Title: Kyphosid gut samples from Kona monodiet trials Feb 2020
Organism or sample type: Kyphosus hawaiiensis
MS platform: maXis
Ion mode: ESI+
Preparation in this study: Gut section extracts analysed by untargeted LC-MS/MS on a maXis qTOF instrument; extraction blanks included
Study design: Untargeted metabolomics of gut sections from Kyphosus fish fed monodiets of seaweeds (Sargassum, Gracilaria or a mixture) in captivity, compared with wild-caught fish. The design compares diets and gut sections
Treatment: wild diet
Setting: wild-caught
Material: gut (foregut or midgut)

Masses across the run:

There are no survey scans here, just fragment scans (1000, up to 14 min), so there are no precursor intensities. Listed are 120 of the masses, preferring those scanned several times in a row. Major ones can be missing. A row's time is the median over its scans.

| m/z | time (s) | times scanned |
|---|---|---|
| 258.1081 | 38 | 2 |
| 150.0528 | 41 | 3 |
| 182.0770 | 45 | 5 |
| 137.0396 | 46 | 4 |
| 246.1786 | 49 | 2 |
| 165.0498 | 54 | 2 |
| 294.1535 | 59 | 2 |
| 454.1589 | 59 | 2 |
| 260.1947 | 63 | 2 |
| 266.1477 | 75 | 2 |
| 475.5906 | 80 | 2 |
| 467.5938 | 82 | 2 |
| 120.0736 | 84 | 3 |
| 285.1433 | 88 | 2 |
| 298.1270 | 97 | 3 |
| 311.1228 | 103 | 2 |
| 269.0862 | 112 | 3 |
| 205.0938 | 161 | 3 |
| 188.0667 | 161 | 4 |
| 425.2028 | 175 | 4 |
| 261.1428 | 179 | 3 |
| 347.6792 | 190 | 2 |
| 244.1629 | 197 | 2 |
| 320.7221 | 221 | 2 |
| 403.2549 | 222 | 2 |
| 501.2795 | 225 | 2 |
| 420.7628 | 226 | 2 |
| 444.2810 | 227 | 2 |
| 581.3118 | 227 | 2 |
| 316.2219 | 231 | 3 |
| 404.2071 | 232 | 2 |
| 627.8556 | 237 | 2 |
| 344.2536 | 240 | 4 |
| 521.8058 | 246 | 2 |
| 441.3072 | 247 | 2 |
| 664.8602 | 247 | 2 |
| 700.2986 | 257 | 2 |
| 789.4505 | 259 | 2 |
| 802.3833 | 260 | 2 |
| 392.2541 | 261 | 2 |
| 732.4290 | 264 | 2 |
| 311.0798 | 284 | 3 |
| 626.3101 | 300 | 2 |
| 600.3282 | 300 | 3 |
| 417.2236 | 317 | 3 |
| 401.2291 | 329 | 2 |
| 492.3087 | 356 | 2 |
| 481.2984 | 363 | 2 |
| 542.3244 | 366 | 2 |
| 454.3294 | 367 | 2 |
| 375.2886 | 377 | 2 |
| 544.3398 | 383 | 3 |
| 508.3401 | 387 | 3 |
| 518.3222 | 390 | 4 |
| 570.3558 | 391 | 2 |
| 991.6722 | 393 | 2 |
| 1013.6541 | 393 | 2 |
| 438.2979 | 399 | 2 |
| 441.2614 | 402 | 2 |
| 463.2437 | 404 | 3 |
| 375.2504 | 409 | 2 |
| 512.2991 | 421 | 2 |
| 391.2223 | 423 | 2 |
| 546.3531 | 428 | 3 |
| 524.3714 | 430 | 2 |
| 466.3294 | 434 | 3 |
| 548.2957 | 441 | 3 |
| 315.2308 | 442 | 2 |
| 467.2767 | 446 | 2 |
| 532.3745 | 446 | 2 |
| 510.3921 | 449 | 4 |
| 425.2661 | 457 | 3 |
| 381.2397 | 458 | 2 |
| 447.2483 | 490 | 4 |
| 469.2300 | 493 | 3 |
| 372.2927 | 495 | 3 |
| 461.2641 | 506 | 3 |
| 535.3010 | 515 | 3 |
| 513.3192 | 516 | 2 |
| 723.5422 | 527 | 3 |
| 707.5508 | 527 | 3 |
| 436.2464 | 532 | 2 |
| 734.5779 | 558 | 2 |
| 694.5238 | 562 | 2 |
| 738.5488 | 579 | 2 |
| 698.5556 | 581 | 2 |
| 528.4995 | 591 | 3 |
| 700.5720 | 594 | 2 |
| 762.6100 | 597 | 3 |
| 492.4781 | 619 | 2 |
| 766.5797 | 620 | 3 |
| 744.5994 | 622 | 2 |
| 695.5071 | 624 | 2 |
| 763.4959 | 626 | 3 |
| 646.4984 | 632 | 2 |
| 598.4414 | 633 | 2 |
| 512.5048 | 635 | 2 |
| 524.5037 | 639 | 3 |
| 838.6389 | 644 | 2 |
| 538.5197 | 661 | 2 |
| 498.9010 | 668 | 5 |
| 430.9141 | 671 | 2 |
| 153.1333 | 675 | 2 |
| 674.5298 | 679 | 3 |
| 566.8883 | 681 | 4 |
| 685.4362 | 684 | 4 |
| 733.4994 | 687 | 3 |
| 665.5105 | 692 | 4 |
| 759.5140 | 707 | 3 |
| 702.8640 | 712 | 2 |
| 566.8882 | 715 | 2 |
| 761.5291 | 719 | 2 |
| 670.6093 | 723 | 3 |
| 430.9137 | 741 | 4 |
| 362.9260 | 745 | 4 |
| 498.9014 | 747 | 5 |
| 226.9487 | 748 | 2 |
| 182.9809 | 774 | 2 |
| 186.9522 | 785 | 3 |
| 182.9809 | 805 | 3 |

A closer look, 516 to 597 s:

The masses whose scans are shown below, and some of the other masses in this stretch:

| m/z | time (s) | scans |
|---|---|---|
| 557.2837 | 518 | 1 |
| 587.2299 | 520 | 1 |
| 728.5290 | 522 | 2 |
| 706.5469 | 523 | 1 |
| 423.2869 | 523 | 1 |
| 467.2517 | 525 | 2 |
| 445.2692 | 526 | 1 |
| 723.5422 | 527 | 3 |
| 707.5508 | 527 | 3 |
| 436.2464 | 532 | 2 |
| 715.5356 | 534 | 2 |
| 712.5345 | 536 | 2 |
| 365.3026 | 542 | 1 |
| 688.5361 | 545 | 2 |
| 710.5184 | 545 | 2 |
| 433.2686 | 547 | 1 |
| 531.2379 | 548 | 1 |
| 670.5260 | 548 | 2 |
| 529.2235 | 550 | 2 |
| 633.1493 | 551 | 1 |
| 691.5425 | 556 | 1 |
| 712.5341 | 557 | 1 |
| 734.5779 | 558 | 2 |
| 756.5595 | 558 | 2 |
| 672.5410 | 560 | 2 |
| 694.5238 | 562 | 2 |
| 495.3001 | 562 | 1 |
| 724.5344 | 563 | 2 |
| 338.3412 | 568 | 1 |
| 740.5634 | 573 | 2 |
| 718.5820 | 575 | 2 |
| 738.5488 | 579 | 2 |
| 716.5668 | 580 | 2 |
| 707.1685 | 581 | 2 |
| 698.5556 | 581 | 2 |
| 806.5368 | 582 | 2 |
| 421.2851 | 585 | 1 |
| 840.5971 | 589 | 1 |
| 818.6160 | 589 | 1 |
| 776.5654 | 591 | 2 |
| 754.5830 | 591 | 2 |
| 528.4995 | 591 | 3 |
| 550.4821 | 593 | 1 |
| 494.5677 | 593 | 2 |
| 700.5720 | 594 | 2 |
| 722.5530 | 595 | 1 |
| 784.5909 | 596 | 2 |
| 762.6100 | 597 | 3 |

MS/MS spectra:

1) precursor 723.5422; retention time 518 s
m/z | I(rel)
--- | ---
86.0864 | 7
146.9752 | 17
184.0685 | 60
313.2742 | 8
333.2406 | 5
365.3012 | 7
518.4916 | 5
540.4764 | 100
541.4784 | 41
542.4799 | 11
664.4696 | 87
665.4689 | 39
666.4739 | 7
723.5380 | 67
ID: C39H77N2NaO6P+; most likely C39H77N2O6P as [M+Na]+. No structure assigned. Confidence 0.96. Likely class: Sphingolipids.
Fragment ions:
333.2406 = C19H34NaO3+
664.4696 = C36H68NNaO6P+ (C3H9N lost)
723.5380 = C39H77N2NaO6P+ (precursor)

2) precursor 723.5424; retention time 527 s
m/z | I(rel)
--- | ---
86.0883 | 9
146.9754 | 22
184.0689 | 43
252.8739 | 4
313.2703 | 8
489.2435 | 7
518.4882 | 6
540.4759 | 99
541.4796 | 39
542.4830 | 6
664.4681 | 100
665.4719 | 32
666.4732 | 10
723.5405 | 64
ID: C39H77N2NaO6P+; most likely C39H77N2O6P as [M+Na]+. No structure assigned. Confidence 0.96. Likely class: Sphingolipids.
Fragment ions:
518.4882 = C32H65NNaO2+
664.4681 = C36H68NNaO6P+ (C3H9N lost)
723.5405 = C39H77N2NaO6P+ (precursor)

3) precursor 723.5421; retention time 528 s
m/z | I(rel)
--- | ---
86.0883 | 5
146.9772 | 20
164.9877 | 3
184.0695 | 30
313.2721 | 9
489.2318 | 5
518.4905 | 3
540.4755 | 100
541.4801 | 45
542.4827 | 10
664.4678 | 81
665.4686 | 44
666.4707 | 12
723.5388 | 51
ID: C39H77N2NaO6P+; most likely C39H77N2O6P as [M+Na]+. No structure assigned. Confidence 0.98. Likely class: Sphingolipids.
Fragment ions:
313.2721 = C19H37O3+
664.4678 = C36H68NNaO6P+ (C3H9N lost)
723.5388 = C39H77N2NaO6P+ (precursor)

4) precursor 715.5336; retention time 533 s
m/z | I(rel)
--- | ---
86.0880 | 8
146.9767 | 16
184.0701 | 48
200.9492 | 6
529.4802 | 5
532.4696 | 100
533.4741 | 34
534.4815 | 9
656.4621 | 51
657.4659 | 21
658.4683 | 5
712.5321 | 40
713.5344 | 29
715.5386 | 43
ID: C37H77N2NaO7P+; most likely C37H77N2O7P as [M+Na]+. No structure assigned. Confidence 0.92.
Fragment ions:
656.4621 = C34H68NNaO7P+ (C3H9N lost)

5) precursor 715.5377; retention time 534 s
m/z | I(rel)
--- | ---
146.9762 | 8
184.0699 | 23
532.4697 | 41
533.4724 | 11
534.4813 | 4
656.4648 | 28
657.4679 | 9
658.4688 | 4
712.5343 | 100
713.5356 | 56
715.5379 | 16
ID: The ion is C37H77N2NaO7P+. Some main peaks are unassigned, so the spectrum may be mixed.

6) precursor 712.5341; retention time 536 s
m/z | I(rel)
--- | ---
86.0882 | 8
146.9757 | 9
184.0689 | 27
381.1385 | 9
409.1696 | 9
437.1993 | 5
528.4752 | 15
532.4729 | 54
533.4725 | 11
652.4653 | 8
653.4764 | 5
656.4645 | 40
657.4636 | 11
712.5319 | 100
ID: The ion is C38H75NNaO9+. This ion alone may not settle the call.

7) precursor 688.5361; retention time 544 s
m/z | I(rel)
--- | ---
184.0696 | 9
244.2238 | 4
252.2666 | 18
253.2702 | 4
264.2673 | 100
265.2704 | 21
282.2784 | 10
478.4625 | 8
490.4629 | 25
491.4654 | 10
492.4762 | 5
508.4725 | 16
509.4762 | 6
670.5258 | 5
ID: Tentatively the lipid HexCer 32:1;O3 (C38H73NO9, [M+H]+). Confidence 0.68.
Fragment ions:
264.2673 = C18H34N+
282.2784 = C18H36NO+
478.4625 = C31H60NO2+
490.4629 = C32H60NO2+ (C6H14O7 lost)
492.4762 = C32H62NO2+ (C6H12O7 lost)
508.4725 = C32H62NO3+ (C6H12O6 lost)
670.5258 = C38H72NO8+ (H2O lost)

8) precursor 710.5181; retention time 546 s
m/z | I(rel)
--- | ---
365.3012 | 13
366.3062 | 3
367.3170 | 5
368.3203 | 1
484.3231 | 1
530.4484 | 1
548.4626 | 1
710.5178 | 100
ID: Appears at about the same time as scan 7, and the two masses fit one molecule, C38H73NO9, as [M+H]+ there and [M+Na]+ here. Tentatively the lipid HexCer 32:1;O3 (C38H73NO9, [M+Na]+). This ion alone may not settle the call. Confidence 0.63.
Fragment ions:
365.3012 = C21H42NaO3+
367.3170 = C21H44NaO3+
484.3231 = C24H47NNaO7+
548.4626 = C32H63NNaO4+ (C6H10O5 lost)
710.5178 = C38H73NNaO9+ (precursor)

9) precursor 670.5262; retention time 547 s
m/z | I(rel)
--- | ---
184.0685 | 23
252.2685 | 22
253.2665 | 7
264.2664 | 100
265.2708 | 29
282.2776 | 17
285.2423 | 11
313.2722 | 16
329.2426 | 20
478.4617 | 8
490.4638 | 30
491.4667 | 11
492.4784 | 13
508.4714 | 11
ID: Elutes with scan 7, and the two masses fit one molecule, C38H73NO9, as [M+H]+ there and [M+H-H2O]+ here. From this scan alone: The fragments point to hexosylceramide: HexCer 18:1;O2/14:1, C38H71NO8, [M+H]+. Double-bond positions are not determined.
Fragment ions:
252.2685 = C17H34N+
282.2776 = C18H36NO+
285.2423 = C17H33O3+
313.2722 = C19H37O3+
478.4617 = C31H60NO2+ (C7H12O6 lost)
490.4638 = C32H60NO2+ (C6H12O6 lost)
492.4784 = C32H62NO2+ (C6H10O6 lost)
508.4714 = C32H62NO3+ (C6H10O5 lost)

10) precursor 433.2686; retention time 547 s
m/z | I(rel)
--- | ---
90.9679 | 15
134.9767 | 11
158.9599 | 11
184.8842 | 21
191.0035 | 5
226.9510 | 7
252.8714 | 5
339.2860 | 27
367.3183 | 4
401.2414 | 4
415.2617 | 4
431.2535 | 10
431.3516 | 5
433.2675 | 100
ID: Ion formula probably C20H43NaO6P+.

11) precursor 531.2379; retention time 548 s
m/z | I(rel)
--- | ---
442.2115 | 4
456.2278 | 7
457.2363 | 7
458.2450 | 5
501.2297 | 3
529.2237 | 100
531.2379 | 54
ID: Tentative formulas, best first: C32H35O7+, score 0.82. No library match.

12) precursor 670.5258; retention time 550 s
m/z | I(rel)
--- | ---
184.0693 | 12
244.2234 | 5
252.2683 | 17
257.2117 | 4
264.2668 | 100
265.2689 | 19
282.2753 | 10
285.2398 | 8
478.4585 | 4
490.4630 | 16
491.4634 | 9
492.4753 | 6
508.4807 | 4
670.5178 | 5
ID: Appears at about the same time as scan 7, and the two masses fit one molecule, C38H73NO9, as [M+H]+ there and [M+H-H2O]+ here. Going by this scan only: Lipid: HexCer 18:1;O2/14:1 (C38H71NO8, [M+H]+). Double-bond positions are not determined.
Fragment ions:
252.2683 = C17H34N+
257.2117 = C15H29O3+
490.4630 = C32H60NO2+ (C6H12O6 lost)
491.4634 = C36H59+
492.4753 = C32H62NO2+ (C6H10O6 lost)
670.5178 = C38H72NO8+ (precursor)

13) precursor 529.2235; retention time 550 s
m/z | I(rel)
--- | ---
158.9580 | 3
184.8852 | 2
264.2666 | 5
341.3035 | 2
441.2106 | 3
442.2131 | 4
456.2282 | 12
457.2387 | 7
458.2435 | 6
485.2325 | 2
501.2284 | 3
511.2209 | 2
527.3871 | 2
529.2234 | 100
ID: Precursor loses CO to 501.2284, CO2 to 485.2325. No formula scored well. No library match.

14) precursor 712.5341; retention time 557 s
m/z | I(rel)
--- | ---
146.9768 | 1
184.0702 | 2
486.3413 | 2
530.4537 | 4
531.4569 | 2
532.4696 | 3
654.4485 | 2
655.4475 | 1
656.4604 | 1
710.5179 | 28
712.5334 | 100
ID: The ion is C38H75NNaO9+. This ion alone may not settle the call.

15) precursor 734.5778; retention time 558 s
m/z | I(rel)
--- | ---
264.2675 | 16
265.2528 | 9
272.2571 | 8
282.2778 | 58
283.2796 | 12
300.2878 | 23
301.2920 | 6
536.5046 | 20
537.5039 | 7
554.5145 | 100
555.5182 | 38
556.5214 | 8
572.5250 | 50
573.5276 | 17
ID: C40H80NO10+; most likely C40H79NO10 as [M+H]+. No structure assigned. Confidence 0.98. Likely class: Sphingolipids.
Fragment ions:
264.2675 = C18H34N+
265.2528 = C18H33O+
272.2571 = C16H34NO2+
282.2778 = C18H36NO+
536.5046 = C34H66NO3+ (C6H14O7 lost)
537.5039 = C38H65O+
554.5145 = C34H68NO4+ (C6H12O6 lost)
572.5250 = C34H70NO5+ (C6H10O5 lost)

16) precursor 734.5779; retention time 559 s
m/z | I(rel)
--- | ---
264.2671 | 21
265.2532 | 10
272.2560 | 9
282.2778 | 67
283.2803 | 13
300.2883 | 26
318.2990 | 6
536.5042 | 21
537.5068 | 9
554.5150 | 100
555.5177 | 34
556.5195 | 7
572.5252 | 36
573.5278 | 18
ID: C40H80NO10+; most likely C40H79NO10 as [M+H]+. No structure assigned. Confidence 0.97. Likely class: Sphingolipids.
Fragment ions:
264.2671 = C18H34N+
265.2532 = C18H33O+
282.2778 = C18H36NO+
300.2883 = C18H38NO2+
318.2990 = C18H40NO3+
536.5042 = C34H66NO3+ (C6H14O7 lost)
554.5150 = C34H68NO4+ (C6H12O6 lost)
572.5252 = C34H70NO5+ (C6H10O5 lost)

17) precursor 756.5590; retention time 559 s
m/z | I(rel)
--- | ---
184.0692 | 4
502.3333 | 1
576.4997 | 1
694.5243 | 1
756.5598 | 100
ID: Appears at about the same time as scan 15, and the two masses fit one molecule, C40H79NO10, as [M+H]+ there and [M+Na]+ here. That would make the ion C40H79NNaO10+.

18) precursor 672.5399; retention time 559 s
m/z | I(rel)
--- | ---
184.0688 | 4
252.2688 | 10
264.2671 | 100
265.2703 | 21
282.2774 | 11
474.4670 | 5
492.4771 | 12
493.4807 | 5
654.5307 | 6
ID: [M+H]+ of HexCer 18:1;O2/14:0, C38H73NO8 (rule-based lipid annotation).
Fragment ions:
252.2688 = C17H34N+
474.4670 = C32H60NO+ (C6H14O7 lost)
492.4771 = C32H62NO2+ (C6H12O6 lost)
654.5307 = C38H72NO7+ (H2O lost)

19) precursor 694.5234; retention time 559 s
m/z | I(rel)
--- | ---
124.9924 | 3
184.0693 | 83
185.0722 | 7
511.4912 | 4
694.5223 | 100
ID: Appears at about the same time as scan 18, and together they fit one molecule, C38H73NO8, as [M+H]+ there and [M+Na]+ here. So this ion is probably C38H73NNaO8+.

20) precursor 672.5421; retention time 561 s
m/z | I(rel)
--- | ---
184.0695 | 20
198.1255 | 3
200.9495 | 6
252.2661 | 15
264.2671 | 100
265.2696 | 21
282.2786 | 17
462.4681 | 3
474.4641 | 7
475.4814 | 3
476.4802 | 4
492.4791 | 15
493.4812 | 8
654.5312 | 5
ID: HexCer 18:1;O2/14:0, C38H73NO8, [M+H]+; hexosylceramide by its class-specific fragments. Double-bond positions are not determined.
Fragment ions:
282.2786 = C18H36NO+
476.4802 = C32H62NO+ (C6H12O7 lost)
492.4791 = C32H62NO2+ (C6H12O6 lost)
654.5312 = C38H72NO7+ (H2O lost)

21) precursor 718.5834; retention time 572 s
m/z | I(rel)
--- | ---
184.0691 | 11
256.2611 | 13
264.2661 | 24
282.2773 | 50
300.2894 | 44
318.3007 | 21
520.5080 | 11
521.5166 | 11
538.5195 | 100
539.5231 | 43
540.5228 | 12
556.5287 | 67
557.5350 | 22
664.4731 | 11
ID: Precursor loses C6H10O5 to 556.5287, C6H12O6 to 538.5195. No formula scored well. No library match.

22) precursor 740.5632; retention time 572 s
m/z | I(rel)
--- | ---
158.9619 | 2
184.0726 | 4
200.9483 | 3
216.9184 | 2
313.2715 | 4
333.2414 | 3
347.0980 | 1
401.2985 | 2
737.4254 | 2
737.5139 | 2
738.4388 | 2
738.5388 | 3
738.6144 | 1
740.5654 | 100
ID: Lipid: PC O-34:4 (C42H78NO7P, [M+H]+). Only the total of carbons and double bonds is known.
Fragment ions:
184.0726 = C5H15NO4P+
333.2414 = C21H33O3+
740.5654 = C42H79NO7P+ (precursor)

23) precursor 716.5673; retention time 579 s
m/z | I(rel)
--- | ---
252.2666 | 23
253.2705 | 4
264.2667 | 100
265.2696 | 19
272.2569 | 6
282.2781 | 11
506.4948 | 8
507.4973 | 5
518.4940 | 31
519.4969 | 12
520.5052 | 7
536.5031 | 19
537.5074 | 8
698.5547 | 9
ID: The ion is C40H78NO9+. This scan alone may not settle the call.

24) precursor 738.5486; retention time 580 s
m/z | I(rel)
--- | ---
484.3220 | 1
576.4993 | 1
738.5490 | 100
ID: [M+Na]+ of HexCer 34:1;O3, C40H77NO9. This ion alone may not settle the call. Confidence 0.91.
Fragment ions:
484.3220 = C24H47NNaO7+
738.5490 = C40H77NNaO9+ (precursor)

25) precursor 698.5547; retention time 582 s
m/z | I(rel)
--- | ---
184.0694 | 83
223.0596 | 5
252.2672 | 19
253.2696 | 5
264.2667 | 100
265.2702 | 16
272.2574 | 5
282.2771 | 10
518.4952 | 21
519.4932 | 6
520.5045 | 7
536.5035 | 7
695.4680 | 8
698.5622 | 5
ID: Lipid: HexCer 18:1;O2/16:1 (C40H75NO8, [M+H]+).
Fragment ions:
223.0596 = C11H11O5+
252.2672 = C17H34N+
272.2574 = C16H34NO2+
518.4952 = C34H64NO2+ (C6H12O6 lost)
519.4932 = C38H63+
536.5035 = C34H66NO3+ (C6H10O5 lost)
698.5622 = C40H76NO8+ (precursor)

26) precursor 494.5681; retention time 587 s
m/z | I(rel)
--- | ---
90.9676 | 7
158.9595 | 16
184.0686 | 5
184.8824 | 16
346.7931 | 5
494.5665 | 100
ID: Reads as inorganic or metal-containing ion. Confidence 0.65.

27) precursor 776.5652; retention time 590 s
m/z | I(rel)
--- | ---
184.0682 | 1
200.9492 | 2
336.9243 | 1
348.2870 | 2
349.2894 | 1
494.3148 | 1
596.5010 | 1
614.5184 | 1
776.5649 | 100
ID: Ion formula probably C43H79NNaO9+.

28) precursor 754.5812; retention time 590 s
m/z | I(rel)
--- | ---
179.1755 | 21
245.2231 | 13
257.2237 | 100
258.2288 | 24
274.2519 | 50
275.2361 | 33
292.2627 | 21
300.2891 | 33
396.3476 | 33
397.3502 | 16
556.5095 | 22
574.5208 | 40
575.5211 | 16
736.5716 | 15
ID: The ion is C43H80NO9+. Confidence 0.99. Likely class: Sphingolipids.
Fragment ions:
274.2519 = C19H32N+
275.2361 = C19H31O+
292.2627 = C19H34NO+
300.2891 = C18H38NO2+
396.3476 = C24H46NO3+
556.5095 = C37H66NO2+ (C6H14O7 lost)
574.5208 = C37H68NO3+ (C6H12O6 lost)
575.5211 = C41H67O+
736.5716 = C43H78NO8+ (H2O lost)

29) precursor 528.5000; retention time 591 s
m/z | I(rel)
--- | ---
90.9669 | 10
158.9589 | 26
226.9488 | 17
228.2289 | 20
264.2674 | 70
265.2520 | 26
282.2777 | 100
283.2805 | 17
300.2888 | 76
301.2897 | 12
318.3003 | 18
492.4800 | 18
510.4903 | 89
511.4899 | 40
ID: Tentatively the lipid Cer 32:0;O3 (C32H65NO4, [M+H]+). Confidence 0.67.
Fragment ions:
264.2674 = C18H34N+
265.2520 = C18H33O+
282.2777 = C18H36NO+
300.2888 = C18H38NO2+
318.3003 = C18H40NO3+
492.4800 = C32H62NO2+ (2 H2O lost)
510.4903 = C32H64NO3+ (H2O lost)

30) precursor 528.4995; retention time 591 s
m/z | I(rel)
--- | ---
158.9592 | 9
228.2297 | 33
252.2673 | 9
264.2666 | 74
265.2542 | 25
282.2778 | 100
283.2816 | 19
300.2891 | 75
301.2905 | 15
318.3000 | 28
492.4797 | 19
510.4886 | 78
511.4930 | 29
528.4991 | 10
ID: Tentatively the lipid Cer 32:0;O3 (C32H65NO4, [M+H]+). This scan alone may not settle the call. Confidence 0.52.
Fragment ions:
252.2673 = C17H34N+
282.2778 = C18H36NO+
300.2891 = C18H38NO2+
318.3000 = C18H40NO3+
492.4797 = C32H62NO2+ (2 H2O lost)
510.4886 = C32H64NO3+ (H2O lost)
528.4991 = C32H66NO4+ (precursor)

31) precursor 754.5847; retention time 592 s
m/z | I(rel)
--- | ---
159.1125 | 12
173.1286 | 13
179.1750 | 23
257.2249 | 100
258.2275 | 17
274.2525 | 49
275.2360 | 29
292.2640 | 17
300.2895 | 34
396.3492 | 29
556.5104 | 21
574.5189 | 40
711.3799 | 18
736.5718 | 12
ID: The ion is C43H80NO9+. Confidence 0.99. Likely class: Sphingolipids.
Fragment ions:
274.2525 = C19H32N+
275.2360 = C19H31O+
292.2640 = C19H34NO+
300.2895 = C18H38NO2+
396.3492 = C24H46NO3+
556.5104 = C37H66NO2+ (C6H14O7 lost)
574.5189 = C37H68NO3+ (C6H12O6 lost)
736.5718 = C43H78NO8+ (H2O lost)

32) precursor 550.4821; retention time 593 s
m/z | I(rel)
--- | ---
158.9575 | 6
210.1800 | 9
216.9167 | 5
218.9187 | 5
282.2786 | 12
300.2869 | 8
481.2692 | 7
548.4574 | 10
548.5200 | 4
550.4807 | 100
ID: Appears at about the same time as scan 29, and the two masses fit one molecule, C32H65NO4, as [M+H]+ there and [M+Na]+ here. That would make the ion C32H65NNaO4+.

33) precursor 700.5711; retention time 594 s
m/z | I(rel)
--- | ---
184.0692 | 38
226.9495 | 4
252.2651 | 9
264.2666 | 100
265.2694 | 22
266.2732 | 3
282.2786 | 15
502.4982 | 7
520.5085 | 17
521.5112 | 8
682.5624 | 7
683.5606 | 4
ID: HexCer 18:1;O2/16:0, C40H77NO8, [M+H]+; hexosylceramide by its class-specific fragments.
Fragment ions:
282.2786 = C18H36NO+
502.4982 = C34H64NO+ (C6H14O7 lost)
520.5085 = C34H66NO2+ (C6H12O6 lost)
682.5624 = C40H76NO7+ (H2O lost)

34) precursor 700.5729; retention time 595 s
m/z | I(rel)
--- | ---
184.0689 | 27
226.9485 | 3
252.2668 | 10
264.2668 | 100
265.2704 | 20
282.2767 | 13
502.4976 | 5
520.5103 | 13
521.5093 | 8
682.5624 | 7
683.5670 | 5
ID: hexosylceramide; HexCer 18:1;O2/16:0; C40H77NO8; [M+H]+. Double-bond positions are not determined.
Fragment ions:
502.4976 = C34H64NO+ (C6H14O7 lost)
520.5103 = C34H66NO2+ (C6H12O6 lost)
521.5093 = C38H65+
682.5624 = C40H76NO7+ (H2O lost)

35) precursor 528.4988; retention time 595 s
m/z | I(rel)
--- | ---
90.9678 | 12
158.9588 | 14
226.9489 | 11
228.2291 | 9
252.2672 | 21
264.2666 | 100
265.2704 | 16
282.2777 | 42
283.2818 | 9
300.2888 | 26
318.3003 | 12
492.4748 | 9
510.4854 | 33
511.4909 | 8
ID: The ion is C32H66NO4+. This scan alone may not settle the call.

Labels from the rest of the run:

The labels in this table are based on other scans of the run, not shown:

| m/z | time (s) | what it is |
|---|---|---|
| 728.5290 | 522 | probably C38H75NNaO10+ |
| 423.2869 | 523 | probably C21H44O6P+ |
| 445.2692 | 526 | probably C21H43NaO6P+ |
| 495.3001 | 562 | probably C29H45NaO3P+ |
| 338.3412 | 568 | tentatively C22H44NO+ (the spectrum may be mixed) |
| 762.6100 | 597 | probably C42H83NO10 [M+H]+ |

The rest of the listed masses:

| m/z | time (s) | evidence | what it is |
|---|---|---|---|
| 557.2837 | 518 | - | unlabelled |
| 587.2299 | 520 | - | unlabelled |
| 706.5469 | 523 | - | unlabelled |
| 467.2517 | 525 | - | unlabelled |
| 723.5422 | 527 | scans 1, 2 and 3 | probably C39H77N2O6P [M+Na]+ |
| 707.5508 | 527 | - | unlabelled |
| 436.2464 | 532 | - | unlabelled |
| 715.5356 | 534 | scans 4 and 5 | probably C37H77N2O7P [M+Na]+ |
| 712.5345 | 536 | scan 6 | probably C38H75NNaO9+ |
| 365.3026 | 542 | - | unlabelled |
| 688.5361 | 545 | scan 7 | tentatively HexCer 32:1;O3, C38H73NO9 [M+H]+ |
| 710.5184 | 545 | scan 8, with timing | probably [M+Na]+ of the molecule that gives 688.5361 (tentatively HexCer 32:1;O3) |
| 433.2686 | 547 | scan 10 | tentatively C20H43NaO6P+ |
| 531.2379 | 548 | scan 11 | unlabelled |
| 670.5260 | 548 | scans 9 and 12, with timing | HexCer 18:1;O2/14:1, C38H71NO8 [M+H]+, though it may just be [M+H-H2O]+ of the molecule that gives 688.5361 (tentatively HexCer 32:1;O3) |
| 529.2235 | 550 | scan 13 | unlabelled |
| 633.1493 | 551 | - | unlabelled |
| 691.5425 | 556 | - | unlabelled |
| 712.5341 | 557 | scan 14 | probably C38H75NNaO9+ |
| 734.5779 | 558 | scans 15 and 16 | probably C40H79NO10 [M+H]+ |
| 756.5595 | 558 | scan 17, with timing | probably [M+Na]+ of the molecule that gives 734.5779 (C40H79NO10) |
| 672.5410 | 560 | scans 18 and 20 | HexCer 18:1;O2/14:0, C38H73NO8 [M+H]+ |
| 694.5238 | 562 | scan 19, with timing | probably [M+Na]+ of the molecule that gives 672.5410 (HexCer 18:1;O2/14:0) |
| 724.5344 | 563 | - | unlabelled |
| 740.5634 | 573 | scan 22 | PC O-34:4, C42H78NO7P [M+H]+ |
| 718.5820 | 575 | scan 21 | unlabelled |
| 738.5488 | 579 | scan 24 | likely HexCer 34:1;O3, C40H77NO9 [M+Na]+ |
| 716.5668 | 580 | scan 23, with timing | probably [M+H]+ of the molecule that gives 738.5488 (likely HexCer 34:1;O3) |
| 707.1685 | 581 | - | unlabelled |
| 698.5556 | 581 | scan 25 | HexCer 18:1;O2/16:1, C40H75NO8 [M+H]+ |
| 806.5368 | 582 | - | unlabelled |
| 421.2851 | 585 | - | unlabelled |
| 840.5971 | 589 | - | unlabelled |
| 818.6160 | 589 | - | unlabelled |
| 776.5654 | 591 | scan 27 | tentatively C43H79NNaO9+ |
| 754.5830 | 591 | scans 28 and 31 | C43H80NO9+ |
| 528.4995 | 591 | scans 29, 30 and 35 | tentatively Cer 32:0;O3, C32H65NO4 [M+H]+ |
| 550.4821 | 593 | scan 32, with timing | probably [M+Na]+ of the molecule that gives 528.4995 (tentatively Cer 32:0;O3) |
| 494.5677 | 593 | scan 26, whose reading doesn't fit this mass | unlabelled |
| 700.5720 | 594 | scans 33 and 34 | HexCer 18:1;O2/16:0, C40H77NO8 [M+H]+ |
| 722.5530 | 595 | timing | probably [M+Na]+ of the molecule that gives 700.5720 (HexCer 18:1;O2/16:0) |
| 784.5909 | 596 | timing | probably [M+Na]+ of the molecule that gives 762.6100 (C42H83NO10) |

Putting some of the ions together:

- At 545 s, 2 masses probably come from one molecule, tentatively HexCer 32:1;O3 (C38H73NO9): 688.5361 [M+H]+ and 710.5184 [M+Na]+.
- At 558 s, 2 masses probably come from one molecule, C40H79NO10: 734.5779 [M+H]+ and 756.5595 [M+Na]+.
- At 560 s, 2 masses probably come from one molecule, HexCer 18:1;O2/14:0 (C38H73NO8): 672.5410 [M+H]+ and 694.5238 [M+Na]+.
- At 579 s, 2 masses probably come from one molecule, likely HexCer 34:1;O3 (C40H77NO9): 738.5488 [M+Na]+ and 716.5668 [M+H]+.
- At 591 s, 2 masses probably come from one molecule, tentatively Cer 32:0;O3 (C32H65NO4): 528.4995 [M+H]+ and 550.4821 [M+Na]+.
- At 594 s, 2 masses probably come from one molecule, HexCer 18:1;O2/16:0 (C40H77NO8): 700.5720 [M+H]+ and 722.5530 [M+Na]+.
- At 597 s, 2 masses probably come from one molecule, C42H83NO10: 762.6100 [M+H]+ and 784.5909 [M+Na]+.